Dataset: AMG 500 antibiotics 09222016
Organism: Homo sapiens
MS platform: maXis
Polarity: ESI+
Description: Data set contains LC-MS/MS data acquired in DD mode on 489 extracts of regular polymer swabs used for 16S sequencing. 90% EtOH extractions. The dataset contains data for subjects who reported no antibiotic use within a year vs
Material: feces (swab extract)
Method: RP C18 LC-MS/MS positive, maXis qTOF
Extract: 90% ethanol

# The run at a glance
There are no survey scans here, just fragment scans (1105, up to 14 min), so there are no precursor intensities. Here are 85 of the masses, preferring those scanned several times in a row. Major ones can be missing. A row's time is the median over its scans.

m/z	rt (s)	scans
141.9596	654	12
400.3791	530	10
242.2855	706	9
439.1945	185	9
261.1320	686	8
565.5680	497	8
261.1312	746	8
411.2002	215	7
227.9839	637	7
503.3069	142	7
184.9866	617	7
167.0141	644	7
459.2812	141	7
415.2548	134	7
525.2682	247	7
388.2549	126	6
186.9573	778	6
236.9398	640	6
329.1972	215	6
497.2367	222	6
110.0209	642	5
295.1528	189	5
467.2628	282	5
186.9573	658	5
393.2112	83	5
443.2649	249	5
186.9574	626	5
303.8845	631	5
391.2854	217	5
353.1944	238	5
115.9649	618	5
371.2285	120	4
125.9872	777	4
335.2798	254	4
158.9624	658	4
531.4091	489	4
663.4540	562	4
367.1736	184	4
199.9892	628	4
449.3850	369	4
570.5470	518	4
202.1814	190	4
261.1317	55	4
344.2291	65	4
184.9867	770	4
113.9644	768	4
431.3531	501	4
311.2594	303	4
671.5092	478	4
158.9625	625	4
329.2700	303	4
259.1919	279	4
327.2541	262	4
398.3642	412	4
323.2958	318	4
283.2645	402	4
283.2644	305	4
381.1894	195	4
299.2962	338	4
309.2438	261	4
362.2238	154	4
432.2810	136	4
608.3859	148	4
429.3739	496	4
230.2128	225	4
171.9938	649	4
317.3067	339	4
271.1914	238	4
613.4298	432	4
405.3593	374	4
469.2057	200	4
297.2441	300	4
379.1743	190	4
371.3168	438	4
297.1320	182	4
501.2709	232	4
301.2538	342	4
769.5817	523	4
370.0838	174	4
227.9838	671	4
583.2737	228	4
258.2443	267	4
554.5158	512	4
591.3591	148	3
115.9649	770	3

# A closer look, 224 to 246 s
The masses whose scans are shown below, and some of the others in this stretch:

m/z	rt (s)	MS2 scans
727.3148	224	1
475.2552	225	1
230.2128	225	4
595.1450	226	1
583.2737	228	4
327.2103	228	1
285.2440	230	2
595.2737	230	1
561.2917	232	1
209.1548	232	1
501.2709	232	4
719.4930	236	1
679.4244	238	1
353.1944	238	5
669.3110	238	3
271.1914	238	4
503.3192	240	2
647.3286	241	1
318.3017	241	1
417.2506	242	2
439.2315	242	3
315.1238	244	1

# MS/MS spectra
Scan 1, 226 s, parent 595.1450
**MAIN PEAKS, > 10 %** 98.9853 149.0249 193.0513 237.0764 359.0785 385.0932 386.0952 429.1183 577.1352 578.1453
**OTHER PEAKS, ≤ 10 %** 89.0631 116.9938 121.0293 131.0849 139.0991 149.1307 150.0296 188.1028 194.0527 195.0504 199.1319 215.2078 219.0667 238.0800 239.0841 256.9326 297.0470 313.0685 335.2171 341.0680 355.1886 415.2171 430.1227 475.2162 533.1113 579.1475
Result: Tentatively O=C(O)c1ccc(C(=O)OCCOC(=O)c2ccc(C(=O)OCCOC(=O)c3ccc(C(=O)OCCO)cc3)cc2)cc1 (C30H26O13, [M+H]+). (p = 0.59).
Structure candidates for C30H26O13 [M+H]+, most likely first: O=C(O)c1ccc(C(=O)OCCOC(=O)c2ccc(C(=O)OCCOC(=O)c3ccc(C(=O)OCCO)cc3)cc2)cc1: 0.59 | none of these: 0.41
Assigned peaks: 578.1453 C30H26O12+• | 577.1352 C30H25O12+ (loss of H2O) | 429.1183 C22H21O9+ | 385.0932 C20H17O8+ | 359.0785 C18H15O8+ | 341.0680 C18H13O7+ | 237.0764 C12H13O5+ | 193.0513 C10H9O4+ | 149.0249 C8H5O3+

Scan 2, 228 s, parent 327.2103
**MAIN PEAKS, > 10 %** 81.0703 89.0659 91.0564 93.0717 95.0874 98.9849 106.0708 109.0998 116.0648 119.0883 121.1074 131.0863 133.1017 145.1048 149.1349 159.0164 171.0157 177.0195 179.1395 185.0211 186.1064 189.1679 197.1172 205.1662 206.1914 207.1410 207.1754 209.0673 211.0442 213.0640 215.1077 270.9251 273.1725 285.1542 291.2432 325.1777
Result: Low-mass fragments fit 133.1017 C10H13+, 131.0863 C10H11+, 81.0703 C6H9+.

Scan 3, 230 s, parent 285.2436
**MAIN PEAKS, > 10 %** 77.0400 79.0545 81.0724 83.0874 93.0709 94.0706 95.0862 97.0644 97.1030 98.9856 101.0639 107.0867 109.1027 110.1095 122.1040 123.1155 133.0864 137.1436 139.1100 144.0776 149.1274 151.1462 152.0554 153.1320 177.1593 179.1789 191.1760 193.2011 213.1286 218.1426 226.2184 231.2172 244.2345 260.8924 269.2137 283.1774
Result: Ion formula probably C17H33O3+.

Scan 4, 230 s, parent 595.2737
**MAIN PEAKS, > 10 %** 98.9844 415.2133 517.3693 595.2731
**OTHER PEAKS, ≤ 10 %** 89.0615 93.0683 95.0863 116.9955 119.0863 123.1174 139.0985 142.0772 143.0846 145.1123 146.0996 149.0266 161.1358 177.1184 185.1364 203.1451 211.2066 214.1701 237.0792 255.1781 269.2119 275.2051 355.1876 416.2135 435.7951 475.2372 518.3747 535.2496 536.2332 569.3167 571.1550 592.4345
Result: Neutral losses: C6H12O6 to 415.2133. Low-mass fragments fit 139.0985 C6H11N4+, 123.1174 C9H15+, 119.0863 C9H11+, 95.0863 C7H11+.

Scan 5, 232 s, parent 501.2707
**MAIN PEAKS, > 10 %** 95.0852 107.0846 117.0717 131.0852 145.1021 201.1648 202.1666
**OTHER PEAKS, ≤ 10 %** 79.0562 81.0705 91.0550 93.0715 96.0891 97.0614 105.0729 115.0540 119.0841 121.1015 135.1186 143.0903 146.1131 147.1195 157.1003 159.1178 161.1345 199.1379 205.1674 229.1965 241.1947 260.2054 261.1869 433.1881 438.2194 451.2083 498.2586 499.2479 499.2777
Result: Ion C25H41O10+, likely [M+H]+ of C25H40O10; structure open. (p = 0.79).
Assigned peaks: 201.1648 C15H21+ | 159.1178 C12H15+ | 145.1021 C11H13+ | 135.1186 C10H15+ | 121.1015 C9H13+ | 117.0717 C9H9+ | 95.0852 C7H11+ | 81.0705 C6H9+

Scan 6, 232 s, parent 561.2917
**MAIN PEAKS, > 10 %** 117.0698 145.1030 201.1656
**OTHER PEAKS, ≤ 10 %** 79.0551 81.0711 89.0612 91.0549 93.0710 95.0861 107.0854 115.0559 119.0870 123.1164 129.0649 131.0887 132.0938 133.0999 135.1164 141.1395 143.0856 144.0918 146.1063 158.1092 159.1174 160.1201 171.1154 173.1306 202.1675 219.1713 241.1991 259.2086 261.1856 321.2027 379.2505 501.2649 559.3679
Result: Ion formula probably C27H45O12+. This ion alone may not settle the call. (p = 0.77).
Assigned peaks: 261.1856 C17H25O2+ | 259.2086 C18H27O+ | 201.1656 C15H21+ | 159.1174 C12H15+ | 145.1030 C11H13+ | 119.0870 C9H11+ | 117.0698 C9H9+ | 107.0854 C8H11+ | 95.0861 C7H11+ | 89.0612 C4H9O2+

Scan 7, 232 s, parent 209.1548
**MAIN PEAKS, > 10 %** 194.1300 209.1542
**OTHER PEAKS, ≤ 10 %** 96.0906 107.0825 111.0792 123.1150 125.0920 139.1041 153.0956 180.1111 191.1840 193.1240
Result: Ion formula probably C13H21O2+. This scan alone may not settle the call.

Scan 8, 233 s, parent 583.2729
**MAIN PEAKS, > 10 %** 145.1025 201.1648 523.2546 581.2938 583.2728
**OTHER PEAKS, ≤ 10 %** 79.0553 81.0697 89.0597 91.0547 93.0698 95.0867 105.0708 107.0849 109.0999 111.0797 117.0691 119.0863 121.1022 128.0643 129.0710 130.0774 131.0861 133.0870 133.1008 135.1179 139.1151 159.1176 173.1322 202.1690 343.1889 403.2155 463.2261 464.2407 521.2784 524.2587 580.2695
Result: Ion formula probably C27H44NaO12+. This scan alone may not settle the call. (p = 0.79).
Assigned peaks: 583.2728 precursor | 523.2546 C25H40NaO10+ (loss of C2H4O2) | 521.2784 C26H42NaO9+ (loss of CH2O3) | 343.1889 C19H28NaO4+ | 201.1648 C15H21+ | 159.1176 C12H15+ | 145.1025 C11H13+ | 135.1179 C10H15+ | 133.0870 C6H13O3+ | 131.0861 C10H11+ | 129.0710 C10H9+ | 121.1022 C9H13+ | 119.0863 C9H11+ | 111.0797 C5H12NaO+ | 105.0708 C8H9+ | 95.0867 C7H11+ | 93.0698 C7H9+ | 91.0547 C7H7+ | 89.0597 C4H9O2+ | 81.0697 C6H9+ | 79.0553 C6H7+

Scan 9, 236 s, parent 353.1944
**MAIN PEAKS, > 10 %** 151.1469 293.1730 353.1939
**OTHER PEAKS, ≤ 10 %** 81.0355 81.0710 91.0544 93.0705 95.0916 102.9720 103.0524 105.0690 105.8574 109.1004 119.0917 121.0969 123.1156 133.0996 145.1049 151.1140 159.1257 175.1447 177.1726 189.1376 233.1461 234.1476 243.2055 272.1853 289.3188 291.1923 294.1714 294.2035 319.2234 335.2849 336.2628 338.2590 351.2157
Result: Ion formula probably C17H30NaO6+.

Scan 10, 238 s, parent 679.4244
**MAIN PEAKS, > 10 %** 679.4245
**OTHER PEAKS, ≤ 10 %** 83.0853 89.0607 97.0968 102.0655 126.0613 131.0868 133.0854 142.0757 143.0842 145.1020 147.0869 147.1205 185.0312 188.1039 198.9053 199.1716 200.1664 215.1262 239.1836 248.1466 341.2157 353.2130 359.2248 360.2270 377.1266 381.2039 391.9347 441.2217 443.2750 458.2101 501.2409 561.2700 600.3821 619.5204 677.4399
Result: Low-mass fragments fit 145.1020 C11H13+, 131.0868 C10H11+, 89.0607 C4H9O2+, 83.0853 C6H11+.

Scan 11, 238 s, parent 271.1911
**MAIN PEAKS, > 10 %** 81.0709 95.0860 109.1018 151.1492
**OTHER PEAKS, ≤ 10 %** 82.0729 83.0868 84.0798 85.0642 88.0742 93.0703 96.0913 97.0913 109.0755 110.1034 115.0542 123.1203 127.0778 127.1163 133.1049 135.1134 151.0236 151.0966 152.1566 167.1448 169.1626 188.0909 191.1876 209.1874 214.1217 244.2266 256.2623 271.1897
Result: Ion C15H27O4+, likely [M+H]+ of C15H26O4; structure open. (p = 0.87).
Assigned peaks: 271.1897 precursor | 151.1492 C11H19+ | 109.1018 C8H13+ | 95.0860 C7H11+ | 81.0709 C6H9+

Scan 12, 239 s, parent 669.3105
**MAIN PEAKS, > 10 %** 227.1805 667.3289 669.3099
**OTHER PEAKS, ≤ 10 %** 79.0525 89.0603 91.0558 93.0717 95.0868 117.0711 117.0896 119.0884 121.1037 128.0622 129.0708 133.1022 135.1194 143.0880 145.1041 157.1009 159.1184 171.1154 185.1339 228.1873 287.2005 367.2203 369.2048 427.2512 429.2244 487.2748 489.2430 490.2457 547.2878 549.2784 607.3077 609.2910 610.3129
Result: Ion formula probably C31H50NaO14+. This scan alone may not settle the call. (p = 0.65).
Assigned peaks: 669.3099 precursor | 609.2910 C29H46NaO12+ (loss of C2H4O2) | 487.2748 C28H39O7+ | 427.2512 C24H36NaO5+ | 369.2048 C21H30NaO4+ | 287.2005 C17H28NaO2+ | 227.1805 C17H23+ | 185.1339 C14H17+ | 159.1184 C12H15+ | 133.1022 C10H13+ | 129.0708 C10H9+ | 128.0622 C10H8+• | 117.0711 C9H9+ | 95.0868 C7H11+ | 91.0558 C7H7+ | 89.0603 C4H9O2+

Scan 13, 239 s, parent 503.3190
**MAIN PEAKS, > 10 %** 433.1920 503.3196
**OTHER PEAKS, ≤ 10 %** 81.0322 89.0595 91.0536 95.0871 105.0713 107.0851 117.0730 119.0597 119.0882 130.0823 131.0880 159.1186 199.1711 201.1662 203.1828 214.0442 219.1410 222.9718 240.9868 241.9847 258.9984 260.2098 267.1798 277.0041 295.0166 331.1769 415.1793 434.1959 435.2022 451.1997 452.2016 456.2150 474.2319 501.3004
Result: Low-mass fragments fit 159.1186 C12H15+, 105.0713 C8H9+, 95.0871 C7H11+, 89.0595 C4H9O2+.

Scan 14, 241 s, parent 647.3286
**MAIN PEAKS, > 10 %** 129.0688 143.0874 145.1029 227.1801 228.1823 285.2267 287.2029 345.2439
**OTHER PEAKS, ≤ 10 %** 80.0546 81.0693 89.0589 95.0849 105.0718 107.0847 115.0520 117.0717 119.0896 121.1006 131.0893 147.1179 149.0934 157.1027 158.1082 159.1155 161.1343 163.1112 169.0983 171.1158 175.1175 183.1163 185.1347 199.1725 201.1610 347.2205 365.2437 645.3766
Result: Low-mass fragments fit 157.1027 C12H13+, 147.1179 C11H15+, 145.1029 C11H13+, 143.0874 C11H11+, 117.0717 C9H9+.

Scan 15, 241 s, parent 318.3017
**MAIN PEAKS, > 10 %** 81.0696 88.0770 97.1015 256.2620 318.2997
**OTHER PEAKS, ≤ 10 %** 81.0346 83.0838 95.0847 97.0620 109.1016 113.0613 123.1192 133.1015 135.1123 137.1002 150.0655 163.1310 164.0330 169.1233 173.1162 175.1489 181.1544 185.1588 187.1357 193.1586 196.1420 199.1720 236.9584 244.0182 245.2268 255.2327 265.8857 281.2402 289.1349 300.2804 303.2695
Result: Low-mass fragments fit 113.0613 C6H9O2+, 109.1016 C8H13+, 97.1015 C7H13+, 88.0770 C4H10NO+, 81.0346 C5H5O+.

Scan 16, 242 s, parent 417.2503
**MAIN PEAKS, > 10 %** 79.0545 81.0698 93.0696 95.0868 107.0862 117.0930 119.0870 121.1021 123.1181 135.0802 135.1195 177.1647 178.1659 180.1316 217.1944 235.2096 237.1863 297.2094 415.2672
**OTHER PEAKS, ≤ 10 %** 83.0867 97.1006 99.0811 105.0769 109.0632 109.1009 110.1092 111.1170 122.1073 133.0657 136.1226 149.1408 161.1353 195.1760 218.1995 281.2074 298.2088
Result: Ion C21H37O8+, likely [M+H]+ of C21H36O8; structure open. (p = 0.81).
Assigned peaks: 297.2094 C17H29O4+ | 237.1863 C15H25O2+ | 195.1760 C13H23O+ | 177.1647 C13H21+ | 133.0657 C9H9O+ | 123.1181 C9H15+ | 121.1021 C9H13+ | 119.0870 C9H11+ | 111.1170 C8H15+ | 109.1009 C8H13+ | 107.0862 C8H11+ | 99.0811 C6H11O+ | 95.0868 C7H11+ | 93.0696 C7H9+ | 83.0867 C6H11+ | 81.0698 C6H9+ | 79.0545 C6H7+

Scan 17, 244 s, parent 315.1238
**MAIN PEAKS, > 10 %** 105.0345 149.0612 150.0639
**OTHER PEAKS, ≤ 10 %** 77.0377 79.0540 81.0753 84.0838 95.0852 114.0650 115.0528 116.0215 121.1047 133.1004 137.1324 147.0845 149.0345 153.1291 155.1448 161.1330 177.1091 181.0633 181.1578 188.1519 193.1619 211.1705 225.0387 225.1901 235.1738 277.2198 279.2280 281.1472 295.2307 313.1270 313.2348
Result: Likely Diethylene glycol dibenzoate, O=C(OCCOCCOC(=O)c1ccccc1)c1ccccc1 (C18H18O5, [M+H]+). This scan alone may not settle the call. (p = 0.75).
Structure candidates for C18H18O5 [M+H]+, most likely first: Diethylene glycol dibenzoate, O=C(OCCOCCOC(=O)c1ccccc1)c1ccccc1: 0.75 | none of these: 0.25
Assigned peaks: 149.0612 C9H9O2+ | 105.0345 C7H5O+ benzoyl

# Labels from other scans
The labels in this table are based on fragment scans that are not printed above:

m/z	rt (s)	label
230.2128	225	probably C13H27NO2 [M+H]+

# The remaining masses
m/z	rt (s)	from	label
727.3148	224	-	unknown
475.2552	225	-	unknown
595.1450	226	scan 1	tentatively O=C(O)c1ccc(C(=O)OCCOC(=O)c2ccc(C(=O)OCCOC(=O)c3ccc(C(=O)OCCO)cc3)cc2)cc1, C30H26O13 [M+H]+, usually a lab contaminant
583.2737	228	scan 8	tentatively C27H44NaO12+
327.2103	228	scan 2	unknown
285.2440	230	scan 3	tentatively C17H33O3+
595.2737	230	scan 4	unknown
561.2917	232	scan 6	tentatively C27H45O12+
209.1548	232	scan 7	tentatively C13H21O2+
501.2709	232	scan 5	probably C25H40O10 [M+H]+
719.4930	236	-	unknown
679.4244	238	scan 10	unknown
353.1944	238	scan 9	tentatively C17H30NaO6+
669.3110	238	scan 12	tentatively C31H50NaO14+
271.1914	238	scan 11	probably C15H26O4 [M+H]+
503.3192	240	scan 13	unknown
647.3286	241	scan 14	unknown
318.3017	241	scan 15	unknown
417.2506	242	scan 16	probably C21H36O8 [M+H]+
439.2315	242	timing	probably [M+Na]+ of the molecule that gives 417.2506 (C21H36O8)
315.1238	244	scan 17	likely Diethylene glycol dibenzoate, C18H18O5 [M+H]+, usually a lab contaminant

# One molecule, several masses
- At 242 s, 2 masses probably come from one molecule, C21H36O8: 417.2506 [M+H]+ and 439.2315 [M+Na]+.